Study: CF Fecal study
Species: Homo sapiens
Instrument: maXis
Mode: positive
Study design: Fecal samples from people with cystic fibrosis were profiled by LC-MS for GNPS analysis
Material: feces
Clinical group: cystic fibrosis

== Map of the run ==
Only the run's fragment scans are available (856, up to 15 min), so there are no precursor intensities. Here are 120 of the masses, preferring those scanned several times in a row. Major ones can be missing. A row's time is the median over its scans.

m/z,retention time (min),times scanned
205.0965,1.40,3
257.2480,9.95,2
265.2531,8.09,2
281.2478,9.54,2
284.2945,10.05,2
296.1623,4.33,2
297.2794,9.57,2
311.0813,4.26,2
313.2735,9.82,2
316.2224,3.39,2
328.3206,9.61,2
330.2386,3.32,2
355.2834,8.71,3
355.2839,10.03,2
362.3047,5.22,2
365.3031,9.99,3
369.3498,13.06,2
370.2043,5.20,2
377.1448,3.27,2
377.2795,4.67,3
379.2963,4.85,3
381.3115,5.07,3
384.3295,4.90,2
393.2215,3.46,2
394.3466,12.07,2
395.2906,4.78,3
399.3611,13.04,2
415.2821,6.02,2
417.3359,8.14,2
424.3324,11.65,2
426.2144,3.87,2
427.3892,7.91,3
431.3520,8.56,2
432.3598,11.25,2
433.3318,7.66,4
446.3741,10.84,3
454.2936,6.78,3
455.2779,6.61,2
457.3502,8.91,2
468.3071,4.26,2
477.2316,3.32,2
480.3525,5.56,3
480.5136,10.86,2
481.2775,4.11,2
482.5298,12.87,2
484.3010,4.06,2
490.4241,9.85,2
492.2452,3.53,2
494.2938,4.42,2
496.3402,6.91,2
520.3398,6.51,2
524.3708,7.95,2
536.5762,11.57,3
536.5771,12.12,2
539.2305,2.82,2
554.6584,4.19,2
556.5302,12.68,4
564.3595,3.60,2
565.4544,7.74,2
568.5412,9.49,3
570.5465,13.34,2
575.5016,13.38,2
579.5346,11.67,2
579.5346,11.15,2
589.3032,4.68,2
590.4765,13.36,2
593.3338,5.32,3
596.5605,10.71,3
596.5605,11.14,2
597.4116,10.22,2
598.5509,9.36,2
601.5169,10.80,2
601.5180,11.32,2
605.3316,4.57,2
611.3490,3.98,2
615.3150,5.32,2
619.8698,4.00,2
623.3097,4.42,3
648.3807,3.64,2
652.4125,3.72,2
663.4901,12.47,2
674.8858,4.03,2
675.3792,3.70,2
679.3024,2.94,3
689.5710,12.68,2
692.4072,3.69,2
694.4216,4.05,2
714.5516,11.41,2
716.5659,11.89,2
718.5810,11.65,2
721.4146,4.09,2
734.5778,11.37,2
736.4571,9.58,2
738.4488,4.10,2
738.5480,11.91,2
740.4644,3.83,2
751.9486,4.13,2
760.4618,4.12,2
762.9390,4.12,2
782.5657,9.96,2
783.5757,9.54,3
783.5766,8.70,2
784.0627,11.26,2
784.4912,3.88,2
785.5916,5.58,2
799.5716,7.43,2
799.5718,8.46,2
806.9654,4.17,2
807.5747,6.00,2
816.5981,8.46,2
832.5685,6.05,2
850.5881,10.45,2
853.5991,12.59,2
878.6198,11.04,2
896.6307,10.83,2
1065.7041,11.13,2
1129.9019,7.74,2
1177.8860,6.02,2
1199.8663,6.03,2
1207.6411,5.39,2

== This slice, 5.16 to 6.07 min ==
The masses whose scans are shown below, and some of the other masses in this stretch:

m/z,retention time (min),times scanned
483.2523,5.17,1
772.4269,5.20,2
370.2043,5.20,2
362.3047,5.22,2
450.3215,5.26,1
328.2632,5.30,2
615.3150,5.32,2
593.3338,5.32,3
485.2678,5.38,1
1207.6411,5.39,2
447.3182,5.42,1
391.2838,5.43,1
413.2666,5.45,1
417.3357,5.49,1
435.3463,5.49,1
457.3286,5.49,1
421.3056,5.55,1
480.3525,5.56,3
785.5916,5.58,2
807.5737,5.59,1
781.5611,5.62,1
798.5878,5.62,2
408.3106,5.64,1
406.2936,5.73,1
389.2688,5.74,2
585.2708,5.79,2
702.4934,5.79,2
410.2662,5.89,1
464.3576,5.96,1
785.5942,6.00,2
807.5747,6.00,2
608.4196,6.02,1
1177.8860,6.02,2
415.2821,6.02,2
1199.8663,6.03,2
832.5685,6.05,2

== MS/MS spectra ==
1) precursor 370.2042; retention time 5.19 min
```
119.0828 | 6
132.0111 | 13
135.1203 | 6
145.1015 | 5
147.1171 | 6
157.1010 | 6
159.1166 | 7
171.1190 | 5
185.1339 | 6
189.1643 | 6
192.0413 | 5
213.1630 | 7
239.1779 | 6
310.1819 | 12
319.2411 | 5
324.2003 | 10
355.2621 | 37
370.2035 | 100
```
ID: Likely formula C19H31NO4S ([M+H]+, ion C19H32NO4S+). A better scan would help confirm this. (p = 0.84).
Fragment ions: 132.0111 C4H6NO2S+ | 145.1015 C11H13+ | 147.1171 C11H15+ | 157.1010 C12H13+ | 159.1166 C12H15+ | 171.1190 C10H19S+ | 189.1643 C14H21+ | 192.0413 C10H8O4+• | 213.1630 C16H21+ | 239.1779 C18H23+ | 310.1819 C17H28NO2S+ (loss of C2H4O2) | 324.2003 C18H30NO2S+ (loss of CH2O2) | 370.2035 precursor

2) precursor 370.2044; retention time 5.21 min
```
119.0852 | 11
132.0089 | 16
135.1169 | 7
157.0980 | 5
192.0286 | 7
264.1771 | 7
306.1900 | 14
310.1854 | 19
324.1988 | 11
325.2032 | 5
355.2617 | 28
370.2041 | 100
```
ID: The ion is C19H32NO4S+. A better scan would help confirm this.

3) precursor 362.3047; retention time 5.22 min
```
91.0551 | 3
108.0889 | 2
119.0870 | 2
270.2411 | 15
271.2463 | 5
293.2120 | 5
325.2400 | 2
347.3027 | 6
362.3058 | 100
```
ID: Likely formula C23H40NO2 ([M]+, ion C23H40NO2+).

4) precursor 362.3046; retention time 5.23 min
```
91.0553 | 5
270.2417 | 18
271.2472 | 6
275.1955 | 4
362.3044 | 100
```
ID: Likely formula C23H40NO2 ([M]+, ion C23H40NO2+). A better scan would help confirm this. (p = 0.88).
Chance of each structure for C23H40NO2 [M]+: C[N+](C)(CCCCCCCCCCCCCC(=O)O)Cc1ccccc1 (41%) | Benzyl-(1-ethoxycarbonyl-undecyl)-dimethyl-ammonium, CCCCCCCCCCC(C(=O)OCC)[N+](C)(C)Cc1ccccc1 (8%) | something else (51%)
Fragment ions: 270.2417 C16H32NO2+ (loss of C7H8) | 362.3044 precursor

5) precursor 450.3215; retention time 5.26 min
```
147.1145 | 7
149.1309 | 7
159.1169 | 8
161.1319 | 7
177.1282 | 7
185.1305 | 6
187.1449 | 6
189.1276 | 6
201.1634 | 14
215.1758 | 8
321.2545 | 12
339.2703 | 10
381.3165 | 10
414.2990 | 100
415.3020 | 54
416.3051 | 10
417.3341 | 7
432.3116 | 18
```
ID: Likely formula C26H43NO5 ([M+H]+, ion C26H44NO5+). (p = 0.71). Likely class: Steroids and steroid derivatives. A better scan would help confirm this.
Fragment ions: 159.1169 C12H15+ | 161.1319 C12H17+ | 189.1276 C13H17O+ | 201.1634 C15H21+ | 414.2990 C26H40NO3+ (loss of 2 H2O) | 432.3116 C26H42NO4+ (loss of H2O)

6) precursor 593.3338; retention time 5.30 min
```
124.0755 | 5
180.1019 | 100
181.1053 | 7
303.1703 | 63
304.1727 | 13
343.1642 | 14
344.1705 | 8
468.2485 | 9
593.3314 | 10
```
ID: [M+H]+ of C33H44N4O6; best candidate, uncertain: Urobilinogen, CCC1=C(C)C(Cc2[nH]c(Cc3[nH]c(CC4NC(=O)C(C)=C4CC)c(C)c3CCC(=O)O)c(CCC(=O)O)c2C)NC1=O. (p = 0.65). Likely class: Tetrapyrroles and derivatives.
Chance of each structure for C33H44N4O6 [M+H]+: Urobilinogen, CCC1=C(C)C(Cc2[nH]c(Cc3[nH]c(CC4NC(=O)C(C)=C4CC)c(C)c3CCC(=O)O)c(CCC(=O)O)c2C)NC1=O (65%) | CCC1=C(C)C(Cc2[nH]c(Cc3[nH]c(CC4NC(=O)C(CC)=C4C)c(C)c3CCC(=O)O)c(CCC(=O)O)c2C)NC1=O (6%) | something else (29%)
Fragment ions: 124.0755 C7H10NO+ | 180.1019 C10H14NO2+ | 303.1703 C17H23N2O3+ | 343.1642 C19H23N2O4+ | 468.2485 C26H34N3O5+ | 593.3314 precursor

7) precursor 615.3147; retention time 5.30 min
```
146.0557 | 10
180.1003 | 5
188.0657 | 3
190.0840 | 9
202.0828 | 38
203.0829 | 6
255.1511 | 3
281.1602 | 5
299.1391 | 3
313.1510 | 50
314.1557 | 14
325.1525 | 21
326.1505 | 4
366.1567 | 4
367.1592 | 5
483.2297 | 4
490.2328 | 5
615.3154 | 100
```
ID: Elutes with scan 6, and together they fit one molecule, C33H44N4O6, as [M+H]+ there and [M+Na]+ here. [M+Na]+ of C33H44N4O6; best candidate, uncertain: Urobilinogen, CCC1=C(C)C(Cc2[nH]c(Cc3[nH]c(CC4NC(=O)C(C)=C4CC)c(C)c3CCC(=O)O)c(CCC(=O)O)c2C)NC1=O. (p = 0.55). Likely class: Tetrapyrroles and derivatives.
Chance of each structure for C33H44N4O6 [M+Na]+: Urobilinogen, CCC1=C(C)C(Cc2[nH]c(Cc3[nH]c(CC4NC(=O)C(C)=C4CC)c(C)c3CCC(=O)O)c(CCC(=O)O)c2C)NC1=O (55%) | CCC1=C(C)C(Cc2[nH]c(Cc3[nH]c(CC4NC(=O)C(CC)=C4C)c(C)c3CCC(=O)O)c(CCC(=O)O)c2C)NC1=O (16%) | something else (29%)
Fragment ions: 146.0557 C4H8N3O3+ | 188.0657 C6H10N3O4+ | 190.0840 C9H13NNaO2+ | 366.1567 C22H21N3NaO+ | 483.2297 C30H31N2O4+ | 615.3154 precursor

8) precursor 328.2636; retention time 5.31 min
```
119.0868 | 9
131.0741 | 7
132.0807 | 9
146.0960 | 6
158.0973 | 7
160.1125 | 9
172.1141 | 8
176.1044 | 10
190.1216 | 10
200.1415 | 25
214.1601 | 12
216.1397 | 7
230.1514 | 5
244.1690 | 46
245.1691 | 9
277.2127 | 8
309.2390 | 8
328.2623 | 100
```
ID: Tentative formulas, best first: C22H34NO+, score 0.74. Assuming C22H34NO+: fragment formulas: 244.1690 C16H22NO+, 200.1415 C14H18N+, 190.1216 C12H16NO+, 160.1125 C11H14N+, 146.0960 C10H12N+, 132.0807 C9H10N+. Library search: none.

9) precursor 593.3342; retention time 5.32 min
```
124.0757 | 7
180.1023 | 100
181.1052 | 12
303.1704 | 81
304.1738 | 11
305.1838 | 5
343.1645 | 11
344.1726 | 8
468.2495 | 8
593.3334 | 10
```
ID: [M+H]+ of C33H44N4O6; best candidate, uncertain: Urobilinogen, CCC1=C(C)C(Cc2[nH]c(Cc3[nH]c(CC4NC(=O)C(C)=C4CC)c(C)c3CCC(=O)O)c(CCC(=O)O)c2C)NC1=O. (p = 0.65). Likely class: Tetrapyrroles and derivatives.
Chance of each structure for C33H44N4O6 [M+H]+: Urobilinogen, CCC1=C(C)C(Cc2[nH]c(Cc3[nH]c(CC4NC(=O)C(C)=C4CC)c(C)c3CCC(=O)O)c(CCC(=O)O)c2C)NC1=O (65%) | CCC1=C(C)C(Cc2[nH]c(Cc3[nH]c(CC4NC(=O)C(CC)=C4C)c(C)c3CCC(=O)O)c(CCC(=O)O)c2C)NC1=O (6%) | something else (29%)
Fragment ions: 124.0757 C7H10NO+ | 180.1023 C10H14NO2+ | 303.1704 C17H23N2O3+ | 305.1838 C17H25N2O3+ | 343.1645 C19H23N2O4+ | 593.3334 precursor

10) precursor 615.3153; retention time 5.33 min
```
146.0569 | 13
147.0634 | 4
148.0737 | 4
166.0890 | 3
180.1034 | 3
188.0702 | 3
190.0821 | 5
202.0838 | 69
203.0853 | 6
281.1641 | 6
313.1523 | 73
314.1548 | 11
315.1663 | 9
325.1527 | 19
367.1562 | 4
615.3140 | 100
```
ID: Comes out with scan 6, and together they fit one molecule, C33H44N4O6, as [M+H]+ there and [M+Na]+ here. [M+Na]+ of C33H44N4O6, probably Urobilinogen, CCC1=C(C)C(Cc2[nH]c(Cc3[nH]c(CC4NC(=O)C(C)=C4CC)c(C)c3CCC(=O)O)c(CCC(=O)O)c2C)NC1=O. (p = 0.72). Likely class: Tetrapyrroles and derivatives.
Chance of each structure for C33H44N4O6 [M+Na]+: Urobilinogen, CCC1=C(C)C(Cc2[nH]c(Cc3[nH]c(CC4NC(=O)C(C)=C4CC)c(C)c3CCC(=O)O)c(CCC(=O)O)c2C)NC1=O (72%) | CCC1=C(C)C(Cc2[nH]c(Cc3[nH]c(CC4NC(=O)C(CC)=C4C)c(C)c3CCC(=O)O)c(CCC(=O)O)c2C)NC1=O (8%) | something else (20%)
Fragment ions: 146.0569 C7H9NNaO+ | 147.0634 C5H8N4Na+ | 188.0702 C11H10NO2+ | 202.0838 C10H13NNaO2+ | 281.1641 C18H21N2O+ | 367.1562 C14H24N4NaO6+ | 615.3140 precursor

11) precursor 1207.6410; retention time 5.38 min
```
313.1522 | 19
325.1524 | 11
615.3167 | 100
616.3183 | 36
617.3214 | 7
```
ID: Elutes with scan 10, and the two masses fit one molecule, C33H44N4O6, as [M+Na]+ there and [2M+Na]+ here. The ion is then C66H88N8NaO12+.

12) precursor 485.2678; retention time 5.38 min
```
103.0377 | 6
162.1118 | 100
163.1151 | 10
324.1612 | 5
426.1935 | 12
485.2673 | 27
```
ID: Mass differences fit C3H9N to 426.1935. Small ions: 103.0377 C4H7O3+. Tentative formulas, best first: C24H41N2O6S+, score 0.13. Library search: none.

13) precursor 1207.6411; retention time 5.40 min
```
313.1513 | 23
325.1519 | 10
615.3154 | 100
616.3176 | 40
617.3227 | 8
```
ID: Elutes with scan 10, and the two masses fit one molecule, C33H44N4O6, as [M+Na]+ there and [2M+Na]+ here. So this ion is probably C66H88N8NaO12+.

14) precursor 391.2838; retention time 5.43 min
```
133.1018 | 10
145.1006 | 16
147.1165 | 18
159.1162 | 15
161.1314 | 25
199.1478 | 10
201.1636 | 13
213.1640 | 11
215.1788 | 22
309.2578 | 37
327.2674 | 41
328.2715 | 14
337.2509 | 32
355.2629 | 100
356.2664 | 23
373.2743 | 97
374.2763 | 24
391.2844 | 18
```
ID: Level 2: 12-Ketolithocholic acid | C24H38O4 | [M+H]+ | CC(CCC(=O)O)C1CCC2C3CCC4CC(O)CCC4(C)C3CC(=O)C12C. Compound class: Lipids and lipid-like molecules / Steroids and steroid derivatives.
Fragment ions: 133.1018 C10H13+ | 145.1006 C11H13+ | 147.1165 C11H15+ | 159.1162 C12H15+ | 161.1314 C12H17+ | 199.1478 C15H19+ | 201.1636 C15H21+ | 213.1640 C16H21+ | 215.1788 C16H23+ | 309.2578 C23H33+ | 327.2674 C23H35O+ (loss of CH2O2 + H2O) | 337.2509 C24H33O+ (loss of 3 H2O) | 355.2629 C24H35O2+ (loss of 2 H2O) | 373.2743 C24H37O3+ (loss of H2O) | 391.2844 precursor

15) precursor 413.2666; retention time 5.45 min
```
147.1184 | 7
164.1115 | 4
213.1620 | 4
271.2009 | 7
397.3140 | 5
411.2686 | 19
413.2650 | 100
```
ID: Elutes with scan 14, and the two masses fit one molecule, C24H38O4, as [M+H]+ there and [M+Na]+ here. So this ion is probably C24H38NaO4+.

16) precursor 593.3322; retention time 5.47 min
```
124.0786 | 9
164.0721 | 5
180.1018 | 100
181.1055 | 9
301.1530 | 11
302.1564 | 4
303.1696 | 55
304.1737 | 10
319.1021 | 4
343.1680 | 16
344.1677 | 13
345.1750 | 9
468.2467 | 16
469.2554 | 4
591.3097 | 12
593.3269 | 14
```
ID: Appears at about the same time as scan 10, and the two masses fit one molecule, C33H44N4O6, as [M+Na]+ there and [M+H]+ here. The ion is then C33H45N4O6+.
Chance of each structure for C33H44N4O6 [M+H]+: Urobilinogen, CCC1=C(C)C(Cc2[nH]c(Cc3[nH]c(CC4NC(=O)C(C)=C4CC)c(C)c3CCC(=O)O)c(CCC(=O)O)c2C)NC1=O (47%) | CCC1=C(C)C(Cc2[nH]c(Cc3[nH]c(CC4NC(=O)C(CC)=C4C)c(C)c3CCC(=O)O)c(CCC(=O)O)c2C)NC1=O (14%) | something else (39%)
Fragment ions: 180.1018 C10H14NO2+ | 301.1530 C17H21N2O3+ | 303.1696 C17H23N2O3+ | 319.1021 C14H15N4O5+ | 343.1680 C24H23O2+ | 344.1677 C14H24N4O6+• | 345.1750 C14H25N4O6+ | 468.2467 C26H34N3O5+ | 469.2554 C28H37O6+ | 593.3269 precursor

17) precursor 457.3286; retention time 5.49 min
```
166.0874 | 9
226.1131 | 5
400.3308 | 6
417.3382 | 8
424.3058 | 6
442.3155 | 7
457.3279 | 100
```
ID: The ion is C27H46NaO4+. This ion alone may not settle the call.

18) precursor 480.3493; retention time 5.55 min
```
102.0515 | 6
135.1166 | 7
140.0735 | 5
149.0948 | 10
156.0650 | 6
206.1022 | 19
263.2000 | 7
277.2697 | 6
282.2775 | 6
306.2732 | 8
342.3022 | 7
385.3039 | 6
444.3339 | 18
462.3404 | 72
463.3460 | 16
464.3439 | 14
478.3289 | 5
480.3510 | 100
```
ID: Ion formula probably C24H50NO8+. (p = 0.73).
Chance of each structure for C24H49NO8 [M+H]+: CCCCCCCCCCCCCCC(O)C(O)C(N)C(O)C1OC(CO)C(O)C(O)C1O (16%) | CCCCCCCCCCCCCCCC(O)C(N)C(O)C1(O)OC(CO)C(O)C(O)C1O (5%) | CCCCCCCCCCCCCCC(O)C(O)C(N)COC(O)C(O)=C(O)C(O)CCO (5%) | something else (74%)
Fragment ions: 135.1166 C10H15+ | 149.0948 C10H13O+ | 156.0650 C7H10NO3+ | 206.1022 C8H16NO5+ | 263.2000 C17H27O2+ | 282.2775 C18H36NO+ | 462.3404 C24H48NO7+ (loss of H2O) | 480.3510 precursor

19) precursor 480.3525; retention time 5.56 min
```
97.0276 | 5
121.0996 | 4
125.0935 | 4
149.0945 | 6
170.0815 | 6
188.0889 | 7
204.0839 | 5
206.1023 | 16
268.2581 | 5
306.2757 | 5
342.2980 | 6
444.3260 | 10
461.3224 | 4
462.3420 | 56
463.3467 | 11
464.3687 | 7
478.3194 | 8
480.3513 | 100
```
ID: Ion formula probably C24H50NO8+. (p = 0.82).
Chance of each structure for C24H49NO8 [M+H]+: CCCCCCCCCCCCCCC(O)C(O)C(N)C(O)C1OC(CO)C(O)C(O)C1O (10%) | something else (90%)
Fragment ions: 97.0276 C5H5O2+ | 170.0815 C8H12NO3+ | 206.1023 C8H16NO5+ | 342.2980 C20H40NO3+ | 462.3420 C24H48NO7+ (loss of H2O) | 480.3513 precursor

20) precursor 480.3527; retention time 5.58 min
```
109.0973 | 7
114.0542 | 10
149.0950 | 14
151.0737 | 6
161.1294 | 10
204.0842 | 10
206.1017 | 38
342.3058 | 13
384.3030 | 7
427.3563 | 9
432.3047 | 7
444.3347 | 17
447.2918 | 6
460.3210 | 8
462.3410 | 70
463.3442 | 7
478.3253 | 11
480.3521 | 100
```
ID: Ion formula probably C24H50NO8+. A better scan would help confirm this. (p = 0.80).
Fragment ions: 114.0542 C5H8NO2+ | 149.0950 C10H13O+ | 206.1017 C8H16NO5+ | 462.3410 C24H48NO7+ (loss of H2O) | 480.3521 precursor

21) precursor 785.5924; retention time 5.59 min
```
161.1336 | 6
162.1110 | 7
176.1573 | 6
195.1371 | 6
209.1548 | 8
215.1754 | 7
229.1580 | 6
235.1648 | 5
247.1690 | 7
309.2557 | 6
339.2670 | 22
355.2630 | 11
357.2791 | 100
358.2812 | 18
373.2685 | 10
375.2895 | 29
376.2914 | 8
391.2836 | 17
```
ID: The ion is C48H81O8+. (p = 1.00). Likely class: Steroids and steroid derivatives.
Fragment ions: 195.1371 C12H19O2+ | 229.1580 C16H21O+ | 247.1690 C16H23O2+ | 309.2557 C23H33+ | 339.2670 C24H35O+ | 355.2630 C24H35O2+ | 357.2791 C24H37O2+ | 375.2895 C24H39O3+ | 391.2836 C24H39O4+

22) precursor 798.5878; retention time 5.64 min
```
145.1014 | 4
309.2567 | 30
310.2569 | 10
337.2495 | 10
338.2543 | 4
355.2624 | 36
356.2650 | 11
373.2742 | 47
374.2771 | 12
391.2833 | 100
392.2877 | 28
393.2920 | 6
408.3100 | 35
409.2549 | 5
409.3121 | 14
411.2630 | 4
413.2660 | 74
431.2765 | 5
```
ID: Ion formula probably C48H80NO8+. This ion alone may not settle the call. (p = 0.83).
Fragment ions: 145.1014 C11H13+ | 309.2567 C23H33+ | 337.2495 C24H33O+ | 355.2624 C24H35O2+ | 373.2742 C24H37O3+ | 391.2833 C24H39O4+ | 408.3100 C24H42NO4+ | 409.2549 C23H37O6+ | 413.2660 C26H37O4+ | 431.2765 C26H39O5+

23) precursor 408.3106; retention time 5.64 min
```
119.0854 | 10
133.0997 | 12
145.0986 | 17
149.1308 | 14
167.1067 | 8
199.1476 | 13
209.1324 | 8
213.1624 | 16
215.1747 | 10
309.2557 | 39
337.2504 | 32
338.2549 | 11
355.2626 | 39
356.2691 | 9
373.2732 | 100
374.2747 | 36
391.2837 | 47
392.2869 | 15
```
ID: [M+NH4]+ of C24H38O4; best candidate, uncertain: 12-Ketolithocholic acid, CC(CCC(=O)O)C1CCC2C3CCC4CC(O)CCC4(C)C3CC(=O)C12C. (p = 0.55). Likely class: Steroids and steroid derivatives.
Chance of each structure for C24H38O4 [M+NH4]+: 12-Ketolithocholic acid, CC(CCC(=O)O)C1CCC2C3CCC4CC(O)CCC4(C)C3CC(=O)C12C (55%) | 7beta-Hydroxy-12-oxo-5beta-cholan-24-oic Acid, CC(CCC(=O)O)C1CCC2C3C(O)CC4CCCCC4(C)C3CC(=O)C12C (7%) | 3a,7k-chenodeoxy-cholic-acid, CC(CCC(=O)O)C1CCC2C3C(=O)CC4CC(O)CCC4(C)C3CCC12C (6%) | something else (32%)
Fragment ions: 119.0854 C9H11+ | 167.1067 C10H15O2+ | 199.1476 C15H19+ | 209.1324 C16H17+ | 213.1624 C16H21+ | 309.2557 C23H33+ | 337.2504 C24H33O+ | 355.2626 C24H35O2+ (loss of 2 H2O + NH3) | 373.2732 C24H37O3+ (loss of H2O + NH3) | 391.2837 C24H39O4+ (loss of NH3)

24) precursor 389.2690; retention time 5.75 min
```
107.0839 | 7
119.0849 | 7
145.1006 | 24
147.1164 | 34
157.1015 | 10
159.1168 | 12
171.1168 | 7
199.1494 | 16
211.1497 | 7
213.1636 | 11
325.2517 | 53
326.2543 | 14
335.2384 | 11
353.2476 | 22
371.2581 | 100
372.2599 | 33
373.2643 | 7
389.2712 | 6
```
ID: The ion is C24H37O4+. (p = 1.00). Likely class: Steroids and steroid derivatives.
Fragment ions: 119.0849 C9H11+ | 145.1006 C11H13+ | 147.1164 C11H15+ | 157.1015 C12H13+ | 159.1168 C12H15+ | 171.1168 C13H15+ | 213.1636 C16H21+ | 325.2517 C23H33O+ (loss of CH2O2 + H2O) | 353.2476 C24H33O2+ (loss of 2 H2O) | 371.2581 C24H35O3+ (loss of H2O) | 389.2712 precursor

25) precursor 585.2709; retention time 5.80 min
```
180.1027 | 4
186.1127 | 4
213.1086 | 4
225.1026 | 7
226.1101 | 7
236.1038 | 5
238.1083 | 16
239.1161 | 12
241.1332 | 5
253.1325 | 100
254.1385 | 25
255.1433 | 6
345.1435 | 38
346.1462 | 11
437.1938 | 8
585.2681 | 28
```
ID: Likely formula C33H36N4O6 ([M+H]+, ion C33H37N4O6+). (p = 0.91). Likely class: Tetrapyrroles and derivatives.
Chance of each structure for C33H36N4O6 [M+H]+: C=CC1=C(C)C(=Cc2[nH]c(Cc3[nH]c(C=C4NC(=O)C(C)=C4CCC(=O)O)c(CCC(=O)O)c3C)c(C)c2C=C)NC1=O (14%) | C=CC1=C(C)C(=O)NC1=Cc1[nH]c(Cc2[nH]c(C=C3NC(=O)C(C)=C3CCC(=O)O)c(CCC(=O)O)c2C)c(C=C)c1C (7%) | C=C=c1c(C)c(O)[nH]c1=Cc1[nH]c(Cc2[nH]c(C=c3[nH]c(O)c(C)c3=CCC(=O)O)c(CCC(=O)O)c2C)c(C)c1C=C (4%) | something else (75%)
Fragment ions: 186.1127 C9H16NO3+ | 213.1086 C6H17N2O6+ | 225.1026 C14H13N2O+ | 238.1083 C12H16NO4+ | 239.1161 C15H15N2O+ | 241.1332 C15H17N2O+ | 253.1325 C16H17N2O+ | 345.1435 C18H21N2O5+ | 585.2681 precursor

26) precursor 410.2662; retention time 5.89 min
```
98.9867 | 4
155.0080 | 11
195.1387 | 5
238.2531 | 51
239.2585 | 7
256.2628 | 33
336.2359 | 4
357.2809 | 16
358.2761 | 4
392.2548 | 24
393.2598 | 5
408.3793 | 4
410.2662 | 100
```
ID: Likely the lipid LPE O-14:1 (C19H40NO6P, [M+H]+). (p = 0.90).
Fragment ions: 195.1387 C12H19O2+ | 238.2531 C16H32N+ | 256.2628 C16H34NO+ | 392.2548 C19H39NO5P+ (loss of H2O) | 410.2662 precursor

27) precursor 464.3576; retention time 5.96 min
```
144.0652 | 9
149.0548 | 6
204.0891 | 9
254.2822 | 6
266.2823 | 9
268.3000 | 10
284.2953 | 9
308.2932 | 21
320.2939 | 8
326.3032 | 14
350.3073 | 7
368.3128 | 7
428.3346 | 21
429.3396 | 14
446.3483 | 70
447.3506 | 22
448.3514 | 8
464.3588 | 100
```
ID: Likely formula C24H49NO7 ([M+H]+, ion C24H50NO7+). (p = 0.87).
Chance of each structure for C24H49NO7 [M+H]+: CCCCCCCCCCCCCCCC(O)C(N)C(O)C1OC(CO)C(O)C(O)C1O (31%) | CCCCCCCCCCCCCCCC(O)C(CO)NC(C=O)C(O)C(O)C(O)CO (in silico) (3%) | something else (66%)
Fragment ions: 144.0652 C6H10NO3+ | 254.2822 C17H36N+ | 266.2823 C18H36N+ | 268.3000 C18H38N+ | 284.2953 C18H38NO+ | 320.2939 C21H38NO+ | 326.3032 C20H40NO2+ | 368.3128 C22H42NO3+ | 428.3346 C24H46NO5+ (loss of 2 H2O) | 446.3483 C24H48NO6+ (loss of H2O) | 464.3588 precursor

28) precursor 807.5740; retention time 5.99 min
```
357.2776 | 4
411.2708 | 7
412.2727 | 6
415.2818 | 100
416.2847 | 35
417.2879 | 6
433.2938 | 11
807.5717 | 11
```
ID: The ion is C48H80NaO8+. (p = 0.97) Likely class: Steroids and steroid derivatives.

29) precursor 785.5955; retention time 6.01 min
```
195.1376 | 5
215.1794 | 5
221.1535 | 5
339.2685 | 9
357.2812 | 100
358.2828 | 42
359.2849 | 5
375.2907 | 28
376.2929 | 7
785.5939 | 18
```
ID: The ion is C48H81O8+.

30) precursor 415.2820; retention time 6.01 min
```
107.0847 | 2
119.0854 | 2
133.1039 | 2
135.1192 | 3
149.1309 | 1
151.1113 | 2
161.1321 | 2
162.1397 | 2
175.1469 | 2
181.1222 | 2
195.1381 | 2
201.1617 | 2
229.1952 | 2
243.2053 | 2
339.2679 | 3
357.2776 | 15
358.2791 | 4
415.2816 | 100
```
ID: Likely formula C24H40O4 ([M+Na]+, ion C24H40NaO4+). (p = 0.98). Likely class: Steroids and steroid derivatives.
Chance of each structure for C24H40O4 [M+Na]+: CC(CCC(=O)O)C1CCC2C3CCC4CC(O)CCC4(C)C3C(O)CC12C (8%) | 1beta,3alpha-Dihydroxy-5beta-cholan-24-oic Acid, CC(CCC(=O)O)C1CCC2C3CCC4CC(O)CC(O)C4(C)C3CCC12C (6%) | CC(CCC(=O)O)C1CCC2C3CCC4CCC(O)C(O)C4(C)C3CCC12C (5%) | CC(CCC(=O)O)C1CCC2C3CCC4CC(O)CCC4(CO)C3CCC12C (5%) | 2beta,3alpha-Dihydroxy-5beta-cholan-24-oic Acid, CC(CCC(=O)O)C1CCC2C3CCC4CC(O)C(O)CC4(C)C3CCC12C (4%) | something else (72%)
Fragment ions: 107.0847 C8H11+ | 119.0854 C9H11+ | 151.1113 C10H15O+ | 161.1321 C12H17+ | 162.1397 C12H18+• | 175.1469 C13H19+ | 181.1222 C11H17O2+ | 195.1381 C12H19O2+ | 229.1952 C17H25+ | 339.2679 C24H35O+ | 415.2816 precursor

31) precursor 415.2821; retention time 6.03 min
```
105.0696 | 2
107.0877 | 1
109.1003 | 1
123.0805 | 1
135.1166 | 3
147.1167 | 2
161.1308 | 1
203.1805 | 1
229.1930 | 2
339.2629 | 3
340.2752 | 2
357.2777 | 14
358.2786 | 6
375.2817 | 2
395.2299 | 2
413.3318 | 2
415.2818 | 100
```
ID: Tentatively ChenoDeoxyCholic acid, CC(CCC(=O)O)C1CCC2C3C(O)CC4CC(O)CCC4(C)C3CCC12C or a related isomer (C24H40O4, [M+Na]+). (p = 0.58). Likely class: Steroids and steroid derivatives.
Fragment ions: 105.0696 C8H9+ | 109.1003 C8H13+ | 123.0805 C8H11O+ | 135.1166 C10H15+ | 147.1167 C11H15+ | 339.2629 C22H36NaO+ (loss of C2H4O3) | 340.2752 C24H36O+• | 415.2818 precursor

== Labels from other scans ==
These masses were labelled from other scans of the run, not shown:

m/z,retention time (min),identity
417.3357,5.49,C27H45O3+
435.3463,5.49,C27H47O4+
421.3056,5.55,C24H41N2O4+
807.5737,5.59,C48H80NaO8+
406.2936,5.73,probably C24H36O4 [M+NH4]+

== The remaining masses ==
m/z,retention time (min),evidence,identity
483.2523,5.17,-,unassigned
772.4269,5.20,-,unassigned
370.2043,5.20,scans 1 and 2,probably C19H31NO4S [M+H]+
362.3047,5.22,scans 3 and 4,probably C23H40NO2 [M]+
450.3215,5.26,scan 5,probably C26H43NO5 [M+H]+
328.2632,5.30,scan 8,unassigned
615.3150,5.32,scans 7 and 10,"likely Urobilinogen, C33H44N4O6 [M+Na]+"
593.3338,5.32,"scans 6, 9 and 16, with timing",probably [M+H]+ of the molecule that gives 615.3150 (likely Urobilinogen)
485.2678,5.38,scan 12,unassigned
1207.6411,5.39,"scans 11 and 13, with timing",probably [2M+Na]+ of the molecule that gives 615.3150 (likely Urobilinogen)
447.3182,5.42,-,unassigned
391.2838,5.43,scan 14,"putatively 12-Ketolithocholic acid, C24H38O4 [M+H]+"
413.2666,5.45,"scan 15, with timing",probably [M+Na]+ of the molecule that gives 391.2838 (putatively 12-Ketolithocholic acid)
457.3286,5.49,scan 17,probably C27H46NaO4+
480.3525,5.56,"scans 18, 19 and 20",tentatively C24H50NO8+
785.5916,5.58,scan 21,C48H81O8+
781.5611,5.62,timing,probably [2M+H]+ of the molecule that gives 408.3106 (tentatively 12-Ketolithocholic acid)
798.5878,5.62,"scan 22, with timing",probably [2M+NH4]+ of the molecule that gives 408.3106 (tentatively 12-Ketolithocholic acid)
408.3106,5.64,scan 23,"tentatively 12-Ketolithocholic acid, C24H38O4 [M+NH4]+"
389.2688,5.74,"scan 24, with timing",probably [M+H]+ of the molecule that gives 406.2936 (C24H36O4)
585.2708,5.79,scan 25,probably C33H36N4O6 [M+H]+
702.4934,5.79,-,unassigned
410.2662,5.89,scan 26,"likely LPE O-14:1, C19H40NO6P [M+H]+"
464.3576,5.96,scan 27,probably C24H49NO7 [M+H]+
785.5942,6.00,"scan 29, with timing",probably [2M+H]+ of the molecule that gives 415.2821 (tentatively ChenoDeoxyCholic acid or an isomer)
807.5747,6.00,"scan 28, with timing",probably [2M+Na]+ of the molecule that gives 415.2821 (tentatively ChenoDeoxyCholic acid or an isomer)
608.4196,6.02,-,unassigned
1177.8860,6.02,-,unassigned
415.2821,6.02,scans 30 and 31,"tentatively ChenoDeoxyCholic acid or an isomer, C24H40O4 [M+Na]+"
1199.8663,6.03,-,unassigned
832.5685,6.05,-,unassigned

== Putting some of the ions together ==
- At 5.32 min, 3 masses probably come from one molecule, likely Urobilinogen (C33H44N4O6): 615.3150 [M+Na]+, 593.3338 [M+H]+ and 1207.6411 [2M+Na]+.
- At 5.43 min, 2 masses probably come from one molecule, putatively 12-Ketolithocholic acid (C24H38O4): 391.2838 [M+H]+ and 413.2666 [M+Na]+.
- At 5.64 min, 3 masses probably come from one molecule, tentatively 12-Ketolithocholic acid (C24H38O4): 408.3106 [M+NH4]+, 781.5611 [2M+H]+ and 798.5878 [2M+NH4]+.
- At 5.73 min, 2 masses probably come from one molecule, C24H36O4: 406.2936 [M+NH4]+ and 389.2688 [M+H]+.
- At 6.02 min, 3 masses probably come from one molecule, tentatively ChenoDeoxyCholic acid or an isomer (C24H40O4): 415.2821 [M+Na]+, 785.5942 [2M+H]+ and 807.5747 [2M+Na]+.